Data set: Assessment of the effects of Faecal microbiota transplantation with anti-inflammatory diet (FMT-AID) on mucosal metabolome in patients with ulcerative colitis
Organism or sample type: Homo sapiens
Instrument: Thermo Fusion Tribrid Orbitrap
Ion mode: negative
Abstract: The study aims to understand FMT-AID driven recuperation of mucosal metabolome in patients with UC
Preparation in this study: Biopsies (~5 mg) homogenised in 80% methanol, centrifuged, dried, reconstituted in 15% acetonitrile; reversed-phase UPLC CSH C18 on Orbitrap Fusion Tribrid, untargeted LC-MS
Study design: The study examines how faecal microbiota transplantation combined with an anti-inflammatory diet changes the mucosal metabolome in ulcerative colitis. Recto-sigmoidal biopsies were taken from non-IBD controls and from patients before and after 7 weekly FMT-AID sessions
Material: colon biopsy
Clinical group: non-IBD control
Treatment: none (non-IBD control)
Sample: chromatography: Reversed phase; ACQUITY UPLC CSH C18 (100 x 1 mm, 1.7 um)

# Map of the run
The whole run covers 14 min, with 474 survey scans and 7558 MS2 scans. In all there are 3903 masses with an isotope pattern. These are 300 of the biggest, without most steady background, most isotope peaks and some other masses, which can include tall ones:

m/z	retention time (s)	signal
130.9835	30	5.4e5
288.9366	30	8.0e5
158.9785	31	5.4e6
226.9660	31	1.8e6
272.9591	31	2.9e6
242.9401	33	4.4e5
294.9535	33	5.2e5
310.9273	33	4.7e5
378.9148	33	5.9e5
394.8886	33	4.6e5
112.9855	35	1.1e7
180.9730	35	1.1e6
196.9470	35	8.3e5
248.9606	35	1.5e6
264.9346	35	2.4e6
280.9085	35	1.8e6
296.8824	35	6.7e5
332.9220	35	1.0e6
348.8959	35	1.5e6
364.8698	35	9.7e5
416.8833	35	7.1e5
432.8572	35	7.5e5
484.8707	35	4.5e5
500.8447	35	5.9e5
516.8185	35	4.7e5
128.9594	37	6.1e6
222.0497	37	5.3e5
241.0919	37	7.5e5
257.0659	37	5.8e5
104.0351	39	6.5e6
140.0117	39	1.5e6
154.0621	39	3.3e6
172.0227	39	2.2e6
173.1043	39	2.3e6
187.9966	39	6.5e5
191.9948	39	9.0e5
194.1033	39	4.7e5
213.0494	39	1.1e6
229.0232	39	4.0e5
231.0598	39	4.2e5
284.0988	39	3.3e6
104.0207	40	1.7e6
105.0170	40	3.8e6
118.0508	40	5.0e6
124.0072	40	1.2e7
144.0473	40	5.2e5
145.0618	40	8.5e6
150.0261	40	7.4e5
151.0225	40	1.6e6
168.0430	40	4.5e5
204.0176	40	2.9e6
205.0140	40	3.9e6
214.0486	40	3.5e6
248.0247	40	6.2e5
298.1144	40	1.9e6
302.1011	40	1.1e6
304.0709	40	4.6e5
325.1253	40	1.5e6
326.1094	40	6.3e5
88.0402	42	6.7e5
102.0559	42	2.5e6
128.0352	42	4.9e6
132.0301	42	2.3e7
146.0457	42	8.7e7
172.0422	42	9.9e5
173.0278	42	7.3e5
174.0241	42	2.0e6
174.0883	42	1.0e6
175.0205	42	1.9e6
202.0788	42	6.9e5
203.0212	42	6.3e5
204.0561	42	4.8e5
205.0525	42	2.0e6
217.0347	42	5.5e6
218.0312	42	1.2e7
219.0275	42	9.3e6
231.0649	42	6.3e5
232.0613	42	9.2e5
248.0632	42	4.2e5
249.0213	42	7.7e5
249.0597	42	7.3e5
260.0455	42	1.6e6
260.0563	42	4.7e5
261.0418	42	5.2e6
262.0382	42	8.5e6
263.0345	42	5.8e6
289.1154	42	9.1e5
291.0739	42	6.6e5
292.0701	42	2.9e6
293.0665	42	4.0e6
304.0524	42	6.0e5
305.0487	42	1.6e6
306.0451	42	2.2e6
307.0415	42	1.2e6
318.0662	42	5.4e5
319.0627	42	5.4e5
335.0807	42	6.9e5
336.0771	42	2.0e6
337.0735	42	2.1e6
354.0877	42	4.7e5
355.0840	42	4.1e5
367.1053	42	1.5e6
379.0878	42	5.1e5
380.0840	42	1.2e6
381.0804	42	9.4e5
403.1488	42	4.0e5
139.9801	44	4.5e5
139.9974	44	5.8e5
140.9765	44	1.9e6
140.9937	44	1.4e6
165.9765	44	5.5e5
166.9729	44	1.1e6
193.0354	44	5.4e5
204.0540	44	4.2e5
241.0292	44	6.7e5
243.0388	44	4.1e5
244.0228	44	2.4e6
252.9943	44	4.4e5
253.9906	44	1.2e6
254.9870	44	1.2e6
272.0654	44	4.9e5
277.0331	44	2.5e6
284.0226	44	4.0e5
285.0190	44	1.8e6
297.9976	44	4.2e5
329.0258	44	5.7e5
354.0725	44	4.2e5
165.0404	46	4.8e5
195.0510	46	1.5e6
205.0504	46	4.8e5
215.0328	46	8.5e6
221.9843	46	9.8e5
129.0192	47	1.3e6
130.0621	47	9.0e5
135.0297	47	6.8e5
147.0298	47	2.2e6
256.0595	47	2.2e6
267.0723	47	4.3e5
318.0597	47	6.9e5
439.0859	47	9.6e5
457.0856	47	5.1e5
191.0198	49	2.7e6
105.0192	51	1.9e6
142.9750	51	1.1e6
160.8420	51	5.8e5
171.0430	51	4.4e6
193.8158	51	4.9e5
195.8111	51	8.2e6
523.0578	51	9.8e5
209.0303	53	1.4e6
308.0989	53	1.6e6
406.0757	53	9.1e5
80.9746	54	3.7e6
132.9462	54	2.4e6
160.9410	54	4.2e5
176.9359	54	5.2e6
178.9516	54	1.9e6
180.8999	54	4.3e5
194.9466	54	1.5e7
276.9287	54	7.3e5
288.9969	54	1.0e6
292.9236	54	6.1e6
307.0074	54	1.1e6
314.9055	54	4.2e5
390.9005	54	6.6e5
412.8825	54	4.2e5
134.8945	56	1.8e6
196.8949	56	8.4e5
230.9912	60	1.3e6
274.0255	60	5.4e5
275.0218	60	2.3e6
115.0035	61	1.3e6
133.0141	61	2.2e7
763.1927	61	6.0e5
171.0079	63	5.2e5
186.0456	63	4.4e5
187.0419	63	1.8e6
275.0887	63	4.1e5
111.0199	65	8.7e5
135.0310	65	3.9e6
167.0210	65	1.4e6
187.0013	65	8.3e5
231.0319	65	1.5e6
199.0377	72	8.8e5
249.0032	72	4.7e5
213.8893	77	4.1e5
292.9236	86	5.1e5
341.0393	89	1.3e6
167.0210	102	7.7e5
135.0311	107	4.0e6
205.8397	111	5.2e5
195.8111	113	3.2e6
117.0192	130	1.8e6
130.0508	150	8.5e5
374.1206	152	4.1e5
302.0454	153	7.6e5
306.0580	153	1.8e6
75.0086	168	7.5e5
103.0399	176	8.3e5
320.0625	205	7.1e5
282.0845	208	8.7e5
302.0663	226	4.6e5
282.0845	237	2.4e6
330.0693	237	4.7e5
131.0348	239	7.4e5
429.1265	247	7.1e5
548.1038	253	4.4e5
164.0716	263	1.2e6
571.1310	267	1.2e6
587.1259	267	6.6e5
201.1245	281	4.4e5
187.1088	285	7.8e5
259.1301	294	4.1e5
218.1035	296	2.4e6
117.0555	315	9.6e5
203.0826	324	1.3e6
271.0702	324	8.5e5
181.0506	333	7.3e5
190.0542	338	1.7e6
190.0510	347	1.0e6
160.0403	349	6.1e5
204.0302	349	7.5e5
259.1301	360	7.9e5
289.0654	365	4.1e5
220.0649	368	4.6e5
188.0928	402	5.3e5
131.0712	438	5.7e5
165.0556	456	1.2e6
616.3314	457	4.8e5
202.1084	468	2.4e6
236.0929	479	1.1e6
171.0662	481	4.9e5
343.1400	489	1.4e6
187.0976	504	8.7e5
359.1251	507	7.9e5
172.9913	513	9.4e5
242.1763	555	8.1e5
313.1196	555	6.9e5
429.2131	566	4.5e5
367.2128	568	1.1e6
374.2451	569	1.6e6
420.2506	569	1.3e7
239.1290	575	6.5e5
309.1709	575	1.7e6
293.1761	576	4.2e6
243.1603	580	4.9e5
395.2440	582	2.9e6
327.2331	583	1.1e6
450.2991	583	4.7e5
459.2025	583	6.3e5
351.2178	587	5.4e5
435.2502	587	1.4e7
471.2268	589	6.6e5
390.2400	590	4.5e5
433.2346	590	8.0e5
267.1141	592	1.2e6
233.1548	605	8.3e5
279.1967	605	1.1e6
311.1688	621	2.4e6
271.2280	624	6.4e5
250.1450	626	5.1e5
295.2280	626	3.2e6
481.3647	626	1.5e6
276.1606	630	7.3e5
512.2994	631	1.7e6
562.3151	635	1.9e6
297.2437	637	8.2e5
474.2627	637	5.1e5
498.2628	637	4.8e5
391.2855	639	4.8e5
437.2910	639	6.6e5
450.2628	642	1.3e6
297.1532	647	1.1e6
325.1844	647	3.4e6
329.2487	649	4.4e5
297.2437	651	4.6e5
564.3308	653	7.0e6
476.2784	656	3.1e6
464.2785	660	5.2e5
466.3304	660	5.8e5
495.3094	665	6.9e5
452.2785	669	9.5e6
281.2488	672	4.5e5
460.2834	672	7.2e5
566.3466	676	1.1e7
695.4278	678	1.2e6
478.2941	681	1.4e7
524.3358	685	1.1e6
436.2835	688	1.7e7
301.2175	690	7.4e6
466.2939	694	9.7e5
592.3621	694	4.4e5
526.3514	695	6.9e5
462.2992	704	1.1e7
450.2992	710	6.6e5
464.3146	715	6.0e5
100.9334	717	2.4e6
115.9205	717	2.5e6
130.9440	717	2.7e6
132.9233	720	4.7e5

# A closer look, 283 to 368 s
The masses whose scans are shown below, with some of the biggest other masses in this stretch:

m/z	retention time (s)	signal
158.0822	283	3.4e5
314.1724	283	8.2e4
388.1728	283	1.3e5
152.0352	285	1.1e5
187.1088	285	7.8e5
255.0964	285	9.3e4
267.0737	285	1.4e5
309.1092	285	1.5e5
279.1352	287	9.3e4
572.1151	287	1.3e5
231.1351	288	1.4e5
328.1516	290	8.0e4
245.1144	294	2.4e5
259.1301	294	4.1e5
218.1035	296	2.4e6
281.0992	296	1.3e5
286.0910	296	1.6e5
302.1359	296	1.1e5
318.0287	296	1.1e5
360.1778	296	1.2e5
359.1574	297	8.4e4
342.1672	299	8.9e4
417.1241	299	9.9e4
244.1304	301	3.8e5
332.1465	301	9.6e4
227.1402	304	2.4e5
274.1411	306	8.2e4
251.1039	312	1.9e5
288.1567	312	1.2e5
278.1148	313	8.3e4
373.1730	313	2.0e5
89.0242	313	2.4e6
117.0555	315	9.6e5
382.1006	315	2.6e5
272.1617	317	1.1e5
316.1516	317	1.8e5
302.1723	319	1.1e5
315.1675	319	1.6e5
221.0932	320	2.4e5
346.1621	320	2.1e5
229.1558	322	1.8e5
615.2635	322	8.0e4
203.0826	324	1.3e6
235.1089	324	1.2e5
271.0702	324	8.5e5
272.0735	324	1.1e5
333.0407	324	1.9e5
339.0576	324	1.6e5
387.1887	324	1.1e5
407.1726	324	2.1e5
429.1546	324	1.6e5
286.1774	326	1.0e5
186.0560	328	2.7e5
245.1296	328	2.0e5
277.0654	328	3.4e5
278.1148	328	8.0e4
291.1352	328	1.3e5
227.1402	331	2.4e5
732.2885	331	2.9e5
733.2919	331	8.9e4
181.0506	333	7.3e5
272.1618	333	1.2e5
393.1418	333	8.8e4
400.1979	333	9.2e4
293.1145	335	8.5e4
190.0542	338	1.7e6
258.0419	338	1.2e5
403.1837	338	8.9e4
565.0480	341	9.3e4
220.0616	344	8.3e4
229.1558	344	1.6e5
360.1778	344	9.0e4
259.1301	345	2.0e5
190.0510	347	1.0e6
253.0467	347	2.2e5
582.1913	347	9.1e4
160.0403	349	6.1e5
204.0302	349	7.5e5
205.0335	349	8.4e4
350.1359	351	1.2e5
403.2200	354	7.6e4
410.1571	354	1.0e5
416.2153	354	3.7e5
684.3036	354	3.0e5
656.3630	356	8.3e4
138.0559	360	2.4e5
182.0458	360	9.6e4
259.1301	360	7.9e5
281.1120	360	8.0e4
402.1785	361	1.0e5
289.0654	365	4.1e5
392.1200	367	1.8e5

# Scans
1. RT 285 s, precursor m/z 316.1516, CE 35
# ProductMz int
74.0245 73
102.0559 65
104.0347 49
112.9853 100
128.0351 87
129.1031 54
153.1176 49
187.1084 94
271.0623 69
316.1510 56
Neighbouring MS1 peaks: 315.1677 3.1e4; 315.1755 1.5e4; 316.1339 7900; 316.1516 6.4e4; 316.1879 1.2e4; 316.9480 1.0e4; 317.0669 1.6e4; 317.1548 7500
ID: Best ion formula, uncertain: C13H22N3O6-. The call may need more than this one scan.

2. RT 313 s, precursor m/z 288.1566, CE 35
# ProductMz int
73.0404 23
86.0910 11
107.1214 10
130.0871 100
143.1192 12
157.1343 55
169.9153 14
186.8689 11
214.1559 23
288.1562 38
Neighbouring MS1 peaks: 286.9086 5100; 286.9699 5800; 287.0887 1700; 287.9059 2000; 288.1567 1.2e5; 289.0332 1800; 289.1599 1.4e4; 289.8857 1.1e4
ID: Likely formula C12H23N3O5 ([M-H]-, ion C12H22N3O5-). Estimated probability 0.94.
Chance of each structure for C12H23N3O5 [M-H]-: 13% Ser-Ala-Ile, CCC(C)C(NC(=O)C(C)NC(=O)C(N)CO)C(=O)O; 10% Ser-Ala-Leu, CC(C)CC(NC(=O)C(C)NC(=O)C(N)CO)C(=O)O; 77% not listed
Peak formulas, by exact mass: 73.0404 C2H5N2O-; 130.0871 C6H12NO2-; 143.1192 C7H15N2O-; 157.1343 C8H17N2O-; 214.1559 C10H20N3O2- (C2H2O3 lost); 288.1562 C12H22N3O5- (precursor)

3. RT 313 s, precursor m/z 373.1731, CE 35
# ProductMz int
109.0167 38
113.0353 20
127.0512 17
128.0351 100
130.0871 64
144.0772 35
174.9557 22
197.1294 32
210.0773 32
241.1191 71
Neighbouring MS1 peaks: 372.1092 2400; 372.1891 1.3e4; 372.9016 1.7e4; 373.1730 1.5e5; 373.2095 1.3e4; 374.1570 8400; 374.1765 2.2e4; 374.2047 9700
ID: Likely formula C15H26N4O7 ([M-H]-, ion C15H25N4O7-). Estimated probability 0.97. Likely class: Polypeptides.
Peak formulas, by exact mass: 109.0167 C5H3NO2-•; 113.0353 C4H5N2O2-; 127.0512 C5H7N2O2-; 128.0351 C5H6NO3-; 130.0871 C6H12NO2-; 144.0772 C5H10N3O2-; 197.1294 C10H17N2O2-; 210.0773 C10H12NO4-; 241.1191 C11H17N2O4-

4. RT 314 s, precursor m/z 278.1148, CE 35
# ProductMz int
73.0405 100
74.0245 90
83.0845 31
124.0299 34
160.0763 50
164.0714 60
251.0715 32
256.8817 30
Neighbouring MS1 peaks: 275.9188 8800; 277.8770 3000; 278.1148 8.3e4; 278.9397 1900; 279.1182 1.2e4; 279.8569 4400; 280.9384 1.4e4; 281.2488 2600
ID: Best ion formula, uncertain: C13H16N3O4-. Estimated probability 0.68. Likely class: Carboxylic acids and derivatives.
Chance of each structure for C13H17N3O4 [M-H]-: 20% Gly-Phe-Gly, NCC(=O)NC(Cc1ccccc1)C(=O)NCC(=O)O; 80% not listed
Peak formulas, by exact mass: 73.0405 C2H5N2O-; 74.0245 C2H4NO2-; 160.0763 C10H10NO-; 164.0714 C9H10NO2-

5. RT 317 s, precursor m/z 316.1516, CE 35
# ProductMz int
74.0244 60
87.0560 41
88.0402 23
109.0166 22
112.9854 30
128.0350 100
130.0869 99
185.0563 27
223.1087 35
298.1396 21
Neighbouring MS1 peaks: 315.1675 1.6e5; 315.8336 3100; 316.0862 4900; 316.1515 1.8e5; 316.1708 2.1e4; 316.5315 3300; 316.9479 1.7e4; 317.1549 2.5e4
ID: The ion is C13H22N3O6-. Estimated probability 1.00.
Peak formulas, by exact mass: 74.0244 C2H4NO2-; 87.0560 C3H7N2O-; 88.0402 C3H6NO2-; 109.0166 C5H3NO2-•; 128.0350 C5H6NO3-; 130.0869 C6H12NO2-; 185.0563 C7H9N2O4-; 223.1087 C11H15N2O3- (C2H7NO3 lost); 298.1396 C13H20N3O5- (H2O lost)

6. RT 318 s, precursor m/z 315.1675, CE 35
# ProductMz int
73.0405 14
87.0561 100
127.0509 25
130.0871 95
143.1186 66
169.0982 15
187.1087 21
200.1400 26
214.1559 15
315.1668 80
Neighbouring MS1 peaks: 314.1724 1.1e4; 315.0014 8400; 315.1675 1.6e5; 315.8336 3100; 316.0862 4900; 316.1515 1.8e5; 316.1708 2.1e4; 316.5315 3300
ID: Likely formula C13H24N4O5 ([M-H]-, ion C13H23N4O5-). Estimated probability 0.97. Likely class: Polypeptides.
Chance of each structure for C13H24N4O5 [M-H]-: 10% CC(C)CC(NC(=O)CNC(=O)CNC(=O)C(C)N)C(=O)O; 90% not listed
Peak formulas, by exact mass: 73.0405 C2H5N2O-; 87.0561 C3H7N2O-; 127.0509 C5H7N2O2-; 130.0871 C6H12NO2-; 143.1186 C7H15N2O-; 169.0982 C8H13N2O2-; 187.1087 C8H15N2O3-; 200.1400 C9H18N3O2-; 214.1559 C10H20N3O2-; 315.1668 C13H23N4O5- (precursor)

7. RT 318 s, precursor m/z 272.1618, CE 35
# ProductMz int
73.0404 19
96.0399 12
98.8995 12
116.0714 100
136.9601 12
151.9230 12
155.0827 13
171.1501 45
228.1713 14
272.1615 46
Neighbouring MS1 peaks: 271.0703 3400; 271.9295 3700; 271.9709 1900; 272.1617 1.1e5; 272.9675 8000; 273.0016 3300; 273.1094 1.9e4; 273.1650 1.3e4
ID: Best ion formula, uncertain: C12H22N3O4-. A better scan would help confirm this. Estimated probability 0.70.
Chance of each structure for C12H23N3O4 [M-H]-: 22% Gly-Val-Val, CC(C)C(NC(=O)C(NC(=O)CN)C(C)C)C(=O)O; 78% not listed
Peak formulas, by exact mass: 73.0404 C2H5N2O-; 116.0714 C5H10NO2-; 155.0827 C7H11N2O2-; 171.1501 C9H19N2O-; 228.1713 C11H22N3O2- (CO2 lost); 272.1615 C12H22N3O4- (precursor)

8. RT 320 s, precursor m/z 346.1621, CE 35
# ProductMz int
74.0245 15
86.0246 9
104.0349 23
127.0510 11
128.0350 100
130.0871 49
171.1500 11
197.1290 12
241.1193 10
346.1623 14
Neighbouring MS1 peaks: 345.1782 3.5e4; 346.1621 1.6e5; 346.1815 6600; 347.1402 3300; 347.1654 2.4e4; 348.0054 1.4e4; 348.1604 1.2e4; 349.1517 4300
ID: Likely formula C14H25N3O7 ([M-H]-, ion C14H24N3O7-). Estimated probability 0.97.
Peak formulas, by exact mass: 74.0245 C2H4NO2-; 86.0246 C3H4NO2-; 104.0349 C3H6NO3-; 127.0510 C5H7N2O2-; 128.0350 C5H6NO3-; 130.0871 C6H12NO2-; 171.1500 C9H19N2O-; 197.1290 C10H17N2O2-; 241.1193 C11H17N2O4-; 346.1623 C14H24N3O7- (precursor)

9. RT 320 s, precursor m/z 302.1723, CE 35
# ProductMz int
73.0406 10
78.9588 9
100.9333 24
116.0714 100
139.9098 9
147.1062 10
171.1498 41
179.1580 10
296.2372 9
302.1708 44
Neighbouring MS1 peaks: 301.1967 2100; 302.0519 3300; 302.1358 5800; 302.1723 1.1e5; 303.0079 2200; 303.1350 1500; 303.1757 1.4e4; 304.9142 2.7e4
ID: Tentative formulas, best first: C13H24N3O5- 0.44.

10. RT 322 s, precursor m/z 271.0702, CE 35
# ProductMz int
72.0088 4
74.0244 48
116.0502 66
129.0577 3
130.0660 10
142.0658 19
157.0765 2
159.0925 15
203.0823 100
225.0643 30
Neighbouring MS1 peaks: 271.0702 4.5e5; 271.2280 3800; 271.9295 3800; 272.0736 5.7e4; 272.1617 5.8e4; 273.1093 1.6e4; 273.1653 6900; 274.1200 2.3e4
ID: The ion is C12H12N2NaO4-. Estimated probability 0.98. Likely class: Indoles and derivatives. Another ion of the same compound would help confirm this.
Peak formulas, by exact mass: 72.0088 C2H2NO2-; 74.0244 C2H4NO2-; 116.0502 C8H6N-; 130.0660 C9H8N-; 142.0658 C10H8N-; 159.0925 C10H11N2-; 203.0823 C11H11N2O2- (CHNaO2 lost); 225.0643 C11H10N2NaO2- (CH2O2 lost)

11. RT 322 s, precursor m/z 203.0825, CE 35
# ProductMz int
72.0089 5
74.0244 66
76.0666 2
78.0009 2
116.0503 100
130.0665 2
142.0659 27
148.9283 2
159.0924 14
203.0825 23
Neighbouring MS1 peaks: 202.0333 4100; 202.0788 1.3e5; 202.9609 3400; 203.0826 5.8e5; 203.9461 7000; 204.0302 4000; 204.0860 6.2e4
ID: Appears at about the same time as scan 10, whose fragments include this mass, so it may be a piece broken off in the ion source. Going by this scan only: Putatively Tryptophan (C11H12N2O2, [M-H]-): NC(Cc1c[nH]c2ccccc12)C(=O)O A positional isomer or stereoisomer could give the same spectrum. Belongs to Indoles and derivatives.
Peak formulas, by exact mass: 72.0089 C2H2NO2-; 74.0244 C2H4NO2- glycinate; 116.0503 C8H6N- (*c1c[nH]c2ccccc12); 142.0659 C10H8N- (CH3NO2 lost); 159.0924 C10H11N2- (CO2 lost); 203.0825 C11H11N2O2- (precursor)

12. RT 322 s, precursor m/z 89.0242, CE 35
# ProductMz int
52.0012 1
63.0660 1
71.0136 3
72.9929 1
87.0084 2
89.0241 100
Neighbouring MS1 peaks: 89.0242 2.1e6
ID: The ion is C3H5O3-. Estimated probability 0.92.
Peak formulas, by exact mass: 71.0136 C3H3O2- (H2O lost); 72.9929 C2HO3- (CH4 lost); 89.0241 C3H5O3- (precursor)

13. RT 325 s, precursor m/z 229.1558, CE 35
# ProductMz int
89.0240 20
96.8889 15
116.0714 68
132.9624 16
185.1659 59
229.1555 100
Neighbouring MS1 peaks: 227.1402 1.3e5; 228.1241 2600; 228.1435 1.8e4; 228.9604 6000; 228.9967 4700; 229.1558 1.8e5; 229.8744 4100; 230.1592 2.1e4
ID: Likely formula C11H22N2O3 ([M-H]-, ion C11H21N2O3-). Estimated probability 0.90. Likely class: Carboxylic acids and derivatives.
Chance of each structure for C11H22N2O3 [M-H]-: 28% Leucylvaline, CC(C)CC(N)C(=O)NC(C(=O)O)C(C)C; 5% H-Ile-Val-OH, CCC(C)C(N)C(=O)NC(C(=O)O)C(C)C; 3% Valylleucine, CC(C)CC(NC(=O)C(N)C(C)C)C(=O)O; 64% not listed
Peak formulas, by exact mass: 89.0240 C3H5O3-; 116.0714 C5H10NO2-; 185.1659 C10H21N2O- (CO2 lost); 229.1555 C11H21N2O3- (precursor)

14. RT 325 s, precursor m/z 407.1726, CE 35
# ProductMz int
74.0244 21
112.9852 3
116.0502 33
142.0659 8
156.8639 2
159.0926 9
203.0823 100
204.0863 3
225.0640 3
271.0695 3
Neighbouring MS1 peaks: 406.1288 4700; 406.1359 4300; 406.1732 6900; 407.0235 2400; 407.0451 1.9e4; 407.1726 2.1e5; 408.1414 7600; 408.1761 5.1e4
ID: Comes out with scan 11, and together they fit one molecule, C11H12N2O2, as [M-H]- there and [2M-H]- here. So this ion is probably C22H23N4O4-.
Peak formulas, by exact mass: 74.0244 C2H4NO2-; 116.0502 C8H6N-; 142.0659 C10H8N-; 159.0926 C10H11N2-; 203.0823 C11H11N2O2-

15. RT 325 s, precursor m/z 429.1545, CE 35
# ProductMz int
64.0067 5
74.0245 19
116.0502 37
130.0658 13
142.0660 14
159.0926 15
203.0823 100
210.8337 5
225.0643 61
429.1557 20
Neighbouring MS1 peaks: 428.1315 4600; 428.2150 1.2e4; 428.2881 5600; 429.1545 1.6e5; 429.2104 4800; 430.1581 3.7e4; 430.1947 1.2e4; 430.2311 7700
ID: Elutes with scan 11, and the two masses fit one molecule, C11H12N2O2, as [M-H]- there and [2M+Na-2H]- here. So this ion is probably C22H22N4NaO4-.
Peak formulas, by exact mass: 74.0245 C2H4NO2-; 116.0502 C8H6N-; 130.0658 C9H8N-; 142.0660 C10H8N-; 159.0926 C10H11N2-; 203.0823 C11H11N2O2-; 225.0643 C11H10N2NaO2-; 429.1557 C22H22N4NaO4- (precursor)

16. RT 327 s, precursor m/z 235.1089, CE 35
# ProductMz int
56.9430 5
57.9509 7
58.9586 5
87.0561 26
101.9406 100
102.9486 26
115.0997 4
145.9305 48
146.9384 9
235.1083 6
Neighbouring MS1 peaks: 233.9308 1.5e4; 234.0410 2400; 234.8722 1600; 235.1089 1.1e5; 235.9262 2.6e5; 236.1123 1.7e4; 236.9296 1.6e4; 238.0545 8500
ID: The ion is C12H15N2O3-. A better scan would help confirm this. Much of the strong signal is not assigned to this ion.

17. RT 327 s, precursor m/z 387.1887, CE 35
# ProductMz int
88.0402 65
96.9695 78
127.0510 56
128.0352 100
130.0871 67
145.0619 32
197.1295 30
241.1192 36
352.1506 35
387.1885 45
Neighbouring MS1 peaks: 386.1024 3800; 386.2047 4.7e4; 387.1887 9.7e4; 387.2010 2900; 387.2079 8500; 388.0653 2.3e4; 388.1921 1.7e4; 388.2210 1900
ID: Neutral losses: H2O + NH3 to 352.1506.

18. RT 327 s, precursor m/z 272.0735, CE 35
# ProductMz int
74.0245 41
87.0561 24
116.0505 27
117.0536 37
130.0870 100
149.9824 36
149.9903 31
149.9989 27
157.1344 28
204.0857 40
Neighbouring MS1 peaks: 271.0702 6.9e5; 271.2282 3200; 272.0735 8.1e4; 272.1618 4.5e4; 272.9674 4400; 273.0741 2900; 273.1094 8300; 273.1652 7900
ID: No annotation.

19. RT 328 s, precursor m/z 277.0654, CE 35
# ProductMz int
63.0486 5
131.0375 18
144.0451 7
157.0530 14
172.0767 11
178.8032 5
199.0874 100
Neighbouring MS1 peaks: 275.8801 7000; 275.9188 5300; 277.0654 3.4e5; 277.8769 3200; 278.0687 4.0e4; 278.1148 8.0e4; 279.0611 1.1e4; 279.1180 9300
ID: Likely formula C13H14N2O3S ([M-H]-, ion C13H13N2O3S-). Estimated probability 0.93.
Chance of each structure for C13H14N2O3S [M-H]-: 18% O=C(O)C1CSC(Cc2c[nH]c3ccc(O)cc23)N1; 82% not listed
Peak formulas, by exact mass: 131.0375 C8H5NO-•; 144.0451 C9H6NO-; 157.0530 C10H7NO-•; 172.0767 C11H10NO-; 199.0874 C12H11N2O- (CH2O2S lost)

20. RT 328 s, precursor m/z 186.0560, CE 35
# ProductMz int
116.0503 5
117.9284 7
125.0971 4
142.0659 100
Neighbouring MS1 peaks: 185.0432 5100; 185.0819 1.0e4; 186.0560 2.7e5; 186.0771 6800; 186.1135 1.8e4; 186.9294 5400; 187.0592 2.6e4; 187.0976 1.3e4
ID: Likely formula C11H9NO2 ([M-H]-, ion C11H8NO2-). Estimated probability 0.91.
Chance of each structure for C11H9NO2 [M-H]-: 19% Indoleacrylic acid, O=C(O)C=Cc1c[nH]c2ccccc12; 4% 3-amino-2-naphthoic acid, Nc1cc2ccccc2cc1C(=O)O; 77% not listed
Peak formulas, by exact mass: 116.0503 C8H6N- (C3H2O2 lost); 142.0659 C10H8N- (CO2 lost)

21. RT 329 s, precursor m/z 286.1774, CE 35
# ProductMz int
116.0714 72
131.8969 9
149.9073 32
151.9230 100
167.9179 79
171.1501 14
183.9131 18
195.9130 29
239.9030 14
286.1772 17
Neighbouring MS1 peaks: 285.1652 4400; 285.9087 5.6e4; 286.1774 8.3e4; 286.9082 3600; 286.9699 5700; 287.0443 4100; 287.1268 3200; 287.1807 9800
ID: Likely inorganic or metal-containing ion. Estimated probability 0.80.

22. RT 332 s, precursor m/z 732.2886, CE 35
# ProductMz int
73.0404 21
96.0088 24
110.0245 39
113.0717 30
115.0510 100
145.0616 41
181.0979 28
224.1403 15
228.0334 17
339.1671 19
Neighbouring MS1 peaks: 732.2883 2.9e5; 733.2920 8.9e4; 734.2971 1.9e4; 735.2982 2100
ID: Best ion formula, uncertain: C29H46N7O13S-. Estimated probability 0.77.
Peak formulas, by exact mass: 73.0404 C2H5N2O-; 96.0088 C4H2NO2-; 110.0245 C5H4NO2-; 113.0717 C5H9N2O-; 115.0510 C4H7N2O2-; 145.0616 C5H9N2O3-; 181.0979 C9H13N2O2-; 224.1403 C11H18N3O2-; 339.1671 C15H23N4O5-

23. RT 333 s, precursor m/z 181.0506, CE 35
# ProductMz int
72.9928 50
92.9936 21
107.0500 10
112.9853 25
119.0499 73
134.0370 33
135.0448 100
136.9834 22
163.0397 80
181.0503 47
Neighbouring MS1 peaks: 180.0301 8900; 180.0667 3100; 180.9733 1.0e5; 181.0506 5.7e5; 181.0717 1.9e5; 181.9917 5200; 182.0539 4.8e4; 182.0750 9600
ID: The ion is C9H9O4-. Estimated probability 1.00. Likely class: Phenylpropanoic acids.
Peak formulas, by exact mass: 72.9928 C2HO3-; 107.0500 C7H7O- (C2H2O3 lost); 119.0499 C8H7O- (CH2O3 lost); 134.0370 C8H6O2-•; 135.0448 C8H7O2- (CH2O2 lost); 163.0397 C9H7O3- (H2O lost); 181.0503 C9H9O4- (precursor)

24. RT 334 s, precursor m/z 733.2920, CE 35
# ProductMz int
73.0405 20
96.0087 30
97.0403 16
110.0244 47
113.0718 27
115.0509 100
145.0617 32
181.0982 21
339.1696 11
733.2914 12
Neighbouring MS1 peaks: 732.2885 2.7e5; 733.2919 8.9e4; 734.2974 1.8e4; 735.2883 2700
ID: Best ion formula, uncertain: C29H46N7O13S-. The selected precursor is its M+1 isotope peak. Estimated probability 0.76.

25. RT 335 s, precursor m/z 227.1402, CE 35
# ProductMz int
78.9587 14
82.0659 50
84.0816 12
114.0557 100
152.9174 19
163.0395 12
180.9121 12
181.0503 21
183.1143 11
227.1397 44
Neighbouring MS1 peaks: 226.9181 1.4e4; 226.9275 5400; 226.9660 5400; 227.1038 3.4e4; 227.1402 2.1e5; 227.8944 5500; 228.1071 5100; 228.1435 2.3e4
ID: The ion is C11H19N2O3-. Estimated probability 1.00. Likely class: Carboxylic acids and derivatives.
Peak formulas, by exact mass: 82.0659 C5H8N-; 84.0816 C5H10N-; 114.0557 C5H8NO2-; 183.1143 C9H15N2O2- (C2H4O lost); 227.1397 C11H19N2O3- (precursor)

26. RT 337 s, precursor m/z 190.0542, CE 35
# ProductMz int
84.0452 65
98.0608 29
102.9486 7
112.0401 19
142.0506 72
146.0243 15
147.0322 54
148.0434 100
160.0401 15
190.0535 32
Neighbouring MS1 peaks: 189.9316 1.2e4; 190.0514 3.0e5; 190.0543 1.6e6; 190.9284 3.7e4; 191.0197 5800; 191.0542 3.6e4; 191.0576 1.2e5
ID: Formula C7H13NO3S, ion [M-H]-. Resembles N-acetyl-dl-methionine (CSCCC(N=C(C)O)C(=O)O) but not peak for peak; possibly an isomer. Class: Carboxylic acids and derivatives.
Peak formulas, by exact mass: 84.0452 C4H6NO-; 98.0608 C5H8NO- (C2H4O2S lost); 112.0401 C5H6NO2- (C2H6OS lost); 142.0506 C6H8NO3- (CH4S lost); 148.0434 C5H10NO2S- (C2H2O lost); 190.0535 C7H12NO3S- (precursor)

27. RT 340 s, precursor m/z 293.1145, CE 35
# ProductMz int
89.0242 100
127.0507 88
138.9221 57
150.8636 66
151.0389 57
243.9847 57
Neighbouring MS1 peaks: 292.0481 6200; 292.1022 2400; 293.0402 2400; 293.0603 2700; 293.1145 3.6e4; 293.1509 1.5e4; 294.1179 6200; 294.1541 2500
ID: Best ion formula, uncertain: C14H17N2O5-. Estimated probability 0.67.
Peak formulas, by exact mass: 89.0242 C3H5O3-; 127.0507 C5H7N2O2-; 151.0389 C8H7O3-

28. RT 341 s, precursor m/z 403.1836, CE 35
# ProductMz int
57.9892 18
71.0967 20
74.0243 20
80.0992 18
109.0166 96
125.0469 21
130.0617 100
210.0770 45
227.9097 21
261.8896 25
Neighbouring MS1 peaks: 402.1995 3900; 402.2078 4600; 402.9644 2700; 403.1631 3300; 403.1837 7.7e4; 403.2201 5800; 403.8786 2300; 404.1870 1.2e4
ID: Tentative formulas, best first: C16H27N4O8- 0.44.

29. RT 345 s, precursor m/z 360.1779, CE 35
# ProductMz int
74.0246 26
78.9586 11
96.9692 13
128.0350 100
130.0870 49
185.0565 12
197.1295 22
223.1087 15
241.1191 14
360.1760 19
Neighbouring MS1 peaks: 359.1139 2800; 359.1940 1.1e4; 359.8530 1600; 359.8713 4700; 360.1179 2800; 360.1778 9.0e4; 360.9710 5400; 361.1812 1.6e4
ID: Best ion formula, uncertain: C15H26N3O7-. Estimated probability 0.51.
Peak formulas, by exact mass: 74.0246 C2H4NO2-; 128.0350 C5H6NO3-; 130.0870 C6H12NO2-; 185.0565 C7H9N2O4-; 197.1295 C10H17N2O2-; 223.1087 C11H15N2O3-; 241.1191 C11H17N2O4-; 360.1760 C15H26N3O7- (precursor)

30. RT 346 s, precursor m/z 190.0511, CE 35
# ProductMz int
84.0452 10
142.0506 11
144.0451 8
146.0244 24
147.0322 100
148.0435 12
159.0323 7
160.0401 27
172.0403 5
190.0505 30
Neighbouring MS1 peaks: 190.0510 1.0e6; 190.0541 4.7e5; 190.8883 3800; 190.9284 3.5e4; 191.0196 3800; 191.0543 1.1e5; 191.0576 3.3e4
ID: The ion is C10H8NO3-. Estimated probability 1.00.
Peak formulas, by exact mass: 144.0451 C9H6NO- (CH2O2 lost); 147.0322 C8H5NO2-•; 160.0401 C9H6NO2- (CH2O lost); 172.0403 C10H6NO2- (H2O lost); 190.0505 C10H8NO3- (precursor)

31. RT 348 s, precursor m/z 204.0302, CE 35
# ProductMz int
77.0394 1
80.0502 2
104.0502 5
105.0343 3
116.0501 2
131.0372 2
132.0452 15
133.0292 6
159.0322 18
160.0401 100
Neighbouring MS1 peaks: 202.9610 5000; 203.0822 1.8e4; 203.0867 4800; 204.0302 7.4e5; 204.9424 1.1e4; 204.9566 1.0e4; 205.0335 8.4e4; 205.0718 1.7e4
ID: Likely formula C10H7NO4 ([M-H]-, ion C10H6NO4-). Estimated probability 0.99.
Peak formulas, by exact mass: 104.0502 C7H6N- (C3O4 lost); 132.0452 C8H6NO- (C2O3 lost); 133.0292 C8H5O2- (C2HNO2 lost); 159.0322 C9H5NO2-•; 160.0401 C9H6NO2- (CO2 lost)

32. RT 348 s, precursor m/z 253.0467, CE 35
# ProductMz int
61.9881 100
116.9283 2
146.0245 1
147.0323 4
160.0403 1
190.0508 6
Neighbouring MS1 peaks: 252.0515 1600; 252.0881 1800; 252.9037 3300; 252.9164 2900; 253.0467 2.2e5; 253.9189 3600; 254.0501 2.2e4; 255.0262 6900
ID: The ion is C10H9N2O6-. Estimated probability 0.99.

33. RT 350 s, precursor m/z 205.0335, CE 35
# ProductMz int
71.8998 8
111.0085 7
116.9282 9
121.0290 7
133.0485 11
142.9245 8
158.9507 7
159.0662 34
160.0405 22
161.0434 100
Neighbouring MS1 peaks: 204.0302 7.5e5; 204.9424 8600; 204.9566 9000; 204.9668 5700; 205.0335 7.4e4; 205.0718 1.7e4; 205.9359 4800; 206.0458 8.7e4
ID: Best ion formula, uncertain: C10H6NO4-. The selected precursor is its M+1 isotope peak.

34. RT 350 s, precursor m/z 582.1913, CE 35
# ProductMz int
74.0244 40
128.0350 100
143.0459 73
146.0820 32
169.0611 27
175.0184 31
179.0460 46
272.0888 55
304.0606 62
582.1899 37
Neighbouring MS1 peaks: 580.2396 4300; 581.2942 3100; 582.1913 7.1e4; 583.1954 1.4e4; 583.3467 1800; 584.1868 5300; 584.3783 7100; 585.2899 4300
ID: Likely formula C21H37N5O10S2 ([M-H]-, ion C21H36N5O10S2-). Estimated probability 0.72.
Peak formulas, by exact mass: 74.0244 C2H4NO2-; 128.0350 C5H6NO3-; 143.0459 C5H7N2O3-; 146.0820 C6H12NO3-; 169.0611 C7H9N2O3-; 179.0460 C8H7N2O3-; 582.1899 C21H36N5O10S2- (precursor)

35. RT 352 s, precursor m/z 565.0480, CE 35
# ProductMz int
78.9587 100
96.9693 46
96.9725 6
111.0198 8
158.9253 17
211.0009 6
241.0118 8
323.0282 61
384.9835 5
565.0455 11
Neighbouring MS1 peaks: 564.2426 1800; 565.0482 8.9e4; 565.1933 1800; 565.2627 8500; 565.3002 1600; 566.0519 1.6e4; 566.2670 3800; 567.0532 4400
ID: Putatively Uridine diphosphate glucose (C15H24N2O17P2, [M-H]-): O(CC1OC(n2ccc(O)nc2=O)C(O)C1O)P(=O)(O)OP(=O)(O)OC1OC(CO)C(O)C(O)C1O A positional isomer or stereoisomer could give the same spectrum. Compound class: Pyrimidine nucleotides.
Peak formulas, by exact mass: 78.9587 O3P-; 96.9693 H2O4P-; 111.0198 C4H3N2O2-; 211.0009 C5H8O7P-; 241.0118 C6H10O8P-; 323.0282 C9H12N2O9P-; 384.9835 C9H11N2O11P2-; 565.0455 C15H23N2O17P2- (precursor)

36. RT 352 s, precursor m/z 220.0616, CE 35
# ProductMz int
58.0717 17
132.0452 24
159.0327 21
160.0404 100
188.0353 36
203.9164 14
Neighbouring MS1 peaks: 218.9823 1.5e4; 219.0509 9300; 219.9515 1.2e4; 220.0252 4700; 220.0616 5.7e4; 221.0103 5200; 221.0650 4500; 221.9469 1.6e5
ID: The ion is C11H10NO4-. Estimated probability 1.00.
Peak formulas, by exact mass: 132.0452 C8H6NO- (C3H4O3 lost); 159.0327 C9H5NO2-•; 160.0404 C9H6NO2- (C2H4O2 lost); 188.0353 C10H6NO3- (CH4O lost)

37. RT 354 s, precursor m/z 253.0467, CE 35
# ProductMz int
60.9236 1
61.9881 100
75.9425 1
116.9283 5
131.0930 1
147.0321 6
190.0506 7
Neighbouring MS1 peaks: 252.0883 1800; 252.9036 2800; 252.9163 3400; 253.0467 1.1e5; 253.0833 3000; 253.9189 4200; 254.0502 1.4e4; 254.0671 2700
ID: The ion is C10H9N2O6-. Estimated probability 0.99.

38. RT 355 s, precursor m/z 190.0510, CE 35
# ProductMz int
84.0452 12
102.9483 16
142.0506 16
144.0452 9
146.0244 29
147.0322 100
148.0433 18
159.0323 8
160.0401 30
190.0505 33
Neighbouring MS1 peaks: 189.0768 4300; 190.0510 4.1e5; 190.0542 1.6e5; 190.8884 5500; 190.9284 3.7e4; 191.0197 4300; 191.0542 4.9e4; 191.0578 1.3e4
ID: The ion is C10H8NO3-. Estimated probability 1.00.
Peak formulas, by exact mass: 144.0452 C9H6NO- (CH2O2 lost); 147.0322 C8H5NO2-•; 160.0401 C9H6NO2- (CH2O lost); 190.0505 C10H8NO3- (precursor)

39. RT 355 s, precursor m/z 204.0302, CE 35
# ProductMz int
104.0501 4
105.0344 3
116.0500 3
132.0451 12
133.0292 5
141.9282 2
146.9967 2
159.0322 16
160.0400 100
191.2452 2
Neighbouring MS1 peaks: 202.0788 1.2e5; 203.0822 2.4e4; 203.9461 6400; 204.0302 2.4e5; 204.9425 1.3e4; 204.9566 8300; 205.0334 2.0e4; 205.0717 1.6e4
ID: Likely formula C10H7NO4 ([M-H]-, ion C10H6NO4-). Estimated probability 0.99.
Peak formulas, by exact mass: 132.0451 C8H6NO- (C2O3 lost); 133.0292 C8H5O2- (C2HNO2 lost); 159.0322 C9H5NO2-•; 160.0400 C9H6NO2- (CO2 lost)

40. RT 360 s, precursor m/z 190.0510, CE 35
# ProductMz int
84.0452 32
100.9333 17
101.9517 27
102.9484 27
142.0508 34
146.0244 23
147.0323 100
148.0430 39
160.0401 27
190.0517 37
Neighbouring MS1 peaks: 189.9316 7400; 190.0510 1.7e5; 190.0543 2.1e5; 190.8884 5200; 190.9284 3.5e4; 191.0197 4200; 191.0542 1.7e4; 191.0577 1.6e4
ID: The ion is C10H8NO3-. The spectrum may be mixed.

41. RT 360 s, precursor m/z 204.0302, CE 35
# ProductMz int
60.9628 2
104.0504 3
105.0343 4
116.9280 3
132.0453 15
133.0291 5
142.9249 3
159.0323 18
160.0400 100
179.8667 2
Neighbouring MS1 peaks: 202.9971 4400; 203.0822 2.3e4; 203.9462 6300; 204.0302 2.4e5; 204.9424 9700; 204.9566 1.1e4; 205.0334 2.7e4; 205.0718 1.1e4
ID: Likely formula C10H7NO4 ([M-H]-, ion C10H6NO4-). Estimated probability 0.99.
Peak formulas, by exact mass: 132.0453 C8H6NO- (C2O3 lost); 133.0291 C8H5O2- (C2HNO2 lost); 159.0323 C9H5NO2-•; 160.0400 C9H6NO2- (CO2 lost)

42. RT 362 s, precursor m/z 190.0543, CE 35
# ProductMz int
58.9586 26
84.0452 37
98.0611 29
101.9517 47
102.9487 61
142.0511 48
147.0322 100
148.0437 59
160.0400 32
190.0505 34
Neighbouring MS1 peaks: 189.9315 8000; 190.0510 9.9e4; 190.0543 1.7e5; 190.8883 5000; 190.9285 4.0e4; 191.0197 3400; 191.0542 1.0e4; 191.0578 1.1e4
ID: The ion is C7H12NO3S-. A better scan would help confirm this. Much of the strong signal is not assigned to this ion.

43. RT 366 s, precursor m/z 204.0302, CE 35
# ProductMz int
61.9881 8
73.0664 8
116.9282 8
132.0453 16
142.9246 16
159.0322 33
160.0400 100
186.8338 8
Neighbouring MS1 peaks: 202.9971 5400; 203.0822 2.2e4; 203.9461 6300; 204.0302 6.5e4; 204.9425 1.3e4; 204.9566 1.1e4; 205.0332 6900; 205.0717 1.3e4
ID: Likely formula C10H7NO4 ([M-H]-, ion C10H6NO4-). Estimated probability 0.96.
Peak formulas, by exact mass: 132.0453 C8H6NO- (C2O3 lost); 159.0322 C9H5NO2-•; 160.0400 C9H6NO2- (CO2 lost)

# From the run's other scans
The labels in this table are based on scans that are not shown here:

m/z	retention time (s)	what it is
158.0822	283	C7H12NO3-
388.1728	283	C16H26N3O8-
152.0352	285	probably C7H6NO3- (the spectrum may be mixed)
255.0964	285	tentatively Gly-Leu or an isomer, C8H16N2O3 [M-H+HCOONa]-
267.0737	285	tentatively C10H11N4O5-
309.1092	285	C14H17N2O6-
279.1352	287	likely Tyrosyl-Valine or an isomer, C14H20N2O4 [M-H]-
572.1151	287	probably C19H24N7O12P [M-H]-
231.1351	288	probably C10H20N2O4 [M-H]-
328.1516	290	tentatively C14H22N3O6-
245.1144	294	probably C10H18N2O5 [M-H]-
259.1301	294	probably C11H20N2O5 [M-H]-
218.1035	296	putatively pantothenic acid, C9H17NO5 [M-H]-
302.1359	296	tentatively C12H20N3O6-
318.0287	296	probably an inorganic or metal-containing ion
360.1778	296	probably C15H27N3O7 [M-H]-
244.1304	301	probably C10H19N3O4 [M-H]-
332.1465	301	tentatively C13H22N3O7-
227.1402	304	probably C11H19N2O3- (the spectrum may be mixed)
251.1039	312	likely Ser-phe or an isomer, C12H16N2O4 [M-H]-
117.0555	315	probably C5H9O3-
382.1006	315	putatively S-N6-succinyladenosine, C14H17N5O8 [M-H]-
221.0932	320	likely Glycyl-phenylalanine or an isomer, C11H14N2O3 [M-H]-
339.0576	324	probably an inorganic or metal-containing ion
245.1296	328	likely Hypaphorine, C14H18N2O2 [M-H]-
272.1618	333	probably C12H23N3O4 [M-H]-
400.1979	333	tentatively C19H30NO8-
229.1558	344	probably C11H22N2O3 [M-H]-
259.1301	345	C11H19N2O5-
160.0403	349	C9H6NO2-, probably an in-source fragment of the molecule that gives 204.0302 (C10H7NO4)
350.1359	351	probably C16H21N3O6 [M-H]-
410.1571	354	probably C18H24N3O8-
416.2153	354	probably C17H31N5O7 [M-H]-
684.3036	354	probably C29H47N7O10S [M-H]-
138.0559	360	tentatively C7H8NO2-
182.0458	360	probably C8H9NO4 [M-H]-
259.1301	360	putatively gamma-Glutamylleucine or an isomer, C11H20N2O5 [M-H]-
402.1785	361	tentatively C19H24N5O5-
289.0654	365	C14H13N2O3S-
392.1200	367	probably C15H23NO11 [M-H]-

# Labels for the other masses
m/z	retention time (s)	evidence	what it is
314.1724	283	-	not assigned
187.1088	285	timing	probably [M-H]- of the molecule that gives 255.0964 (tentatively Gly-Leu or an isomer)
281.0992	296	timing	probably [M+NO3]- of the molecule that gives 218.1035 (putatively pantothenic acid)
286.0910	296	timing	probably [M-H+HCOONa]- of the molecule that gives 218.1035 (putatively pantothenic acid)
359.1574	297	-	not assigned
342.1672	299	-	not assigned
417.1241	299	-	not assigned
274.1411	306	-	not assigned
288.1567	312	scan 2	probably C12H23N3O5 [M-H]-
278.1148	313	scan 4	tentatively C13H16N3O4-
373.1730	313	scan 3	probably C15H26N4O7 [M-H]-
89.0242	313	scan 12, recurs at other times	C3H5O3- (perhaps background, or a peak's tail)
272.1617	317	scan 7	tentatively C12H22N3O4-
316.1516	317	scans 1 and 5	tentatively C13H22N3O6-
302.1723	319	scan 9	not assigned
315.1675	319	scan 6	probably C13H24N4O5 [M-H]-
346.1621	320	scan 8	probably C14H25N3O7 [M-H]-
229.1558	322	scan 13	probably C11H22N2O3 [M-H]-
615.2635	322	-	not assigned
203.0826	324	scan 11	putatively Tryptophan, C11H12N2O2 [M-H]-
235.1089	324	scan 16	probably C12H15N2O3- (the spectrum may be mixed)
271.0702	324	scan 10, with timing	probably [M-H+HCOONa]- of the molecule that gives 203.0826 (putatively Tryptophan)
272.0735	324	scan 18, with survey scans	probably an isotope peak of 271.0702
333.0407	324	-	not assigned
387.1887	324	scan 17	not assigned
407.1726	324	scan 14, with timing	probably [2M-H]- of the molecule that gives 203.0826 (putatively Tryptophan)
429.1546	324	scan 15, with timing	probably [2M+Na-2H]- of the molecule that gives 203.0826 (putatively Tryptophan)
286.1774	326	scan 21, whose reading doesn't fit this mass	not assigned
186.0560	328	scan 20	probably C11H9NO2 [M-H]-
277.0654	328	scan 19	probably C13H14N2O3S [M-H]-
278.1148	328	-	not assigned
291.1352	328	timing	probably [M+HCOO]- of the molecule that gives 245.1296 (likely Hypaphorine)
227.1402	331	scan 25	C11H19N2O3-
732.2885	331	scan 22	tentatively C29H46N7O13S-
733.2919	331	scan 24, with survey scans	probably an isotope peak of 732.2885
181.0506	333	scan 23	C9H9O4-
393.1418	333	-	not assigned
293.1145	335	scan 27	tentatively C14H17N2O5-
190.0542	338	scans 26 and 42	tentatively N-acetyl-dl-methionine or an isomer, C7H13NO3S [M-H]-
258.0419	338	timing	probably [M-H+HCOONa]- of the molecule that gives 190.0542 (tentatively N-acetyl-dl-methionine or an isomer)
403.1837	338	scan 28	not assigned
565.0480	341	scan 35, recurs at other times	putatively Uridine diphosphate glucose or an isomer, C15H24N2O17P2 [M-H]- (perhaps background, or a peak's tail)
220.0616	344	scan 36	C11H10NO4-
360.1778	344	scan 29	tentatively C15H26N3O7-
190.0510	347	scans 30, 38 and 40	C10H8NO3-
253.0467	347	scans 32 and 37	C10H9N2O6-
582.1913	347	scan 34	probably C21H37N5O10S2 [M-H]-
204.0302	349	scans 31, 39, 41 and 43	probably C10H7NO4 [M-H]-
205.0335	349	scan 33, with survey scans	probably an isotope peak of 204.0302
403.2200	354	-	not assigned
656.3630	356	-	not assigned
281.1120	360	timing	probably [M+Na-2H]- of the molecule that gives 259.1301 (putatively gamma-Glutamylleucine or an isomer)

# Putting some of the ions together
- At 285 s, 2 masses probably come from one molecule, tentatively Gly-Leu or an isomer (C8H16N2O3): 255.0964 [M-H+HCOONa]- and 187.1088 [M-H]-.
- At 296 s, 3 masses probably come from one molecule, putatively pantothenic acid (C9H17NO5): 218.1035 [M-H]-, 281.0992 [M+NO3]- and 286.0910 [M-H+HCOONa]-.
- At 324 s, 4 masses probably come from one molecule, putatively Tryptophan (C11H12N2O2): 203.0826 [M-H]-, 271.0702 [M-H+HCOONa]-, 407.1726 [2M-H]- and 429.1546 [2M+Na-2H]-.
- At 328 s, 2 masses probably come from one molecule, likely Hypaphorine (C14H18N2O2): 245.1296 [M-H]- and 291.1352 [M+HCOO]-.
- At 338 s, 2 masses probably come from one molecule, tentatively N-acetyl-dl-methionine or an isomer (C7H13NO3S): 190.0542 [M-H]- and 258.0419 [M-H+HCOONa]-.
- At 349 s, 2 masses probably come from one molecule, C10H7NO4: 204.0302 [M-H]- and 160.0403 fragment.
- At 360 s, 2 masses probably come from one molecule, putatively gamma-Glutamylleucine or an isomer (C11H20N2O5): 259.1301 [M-H]- and 281.1120 [M+Na-2H]-.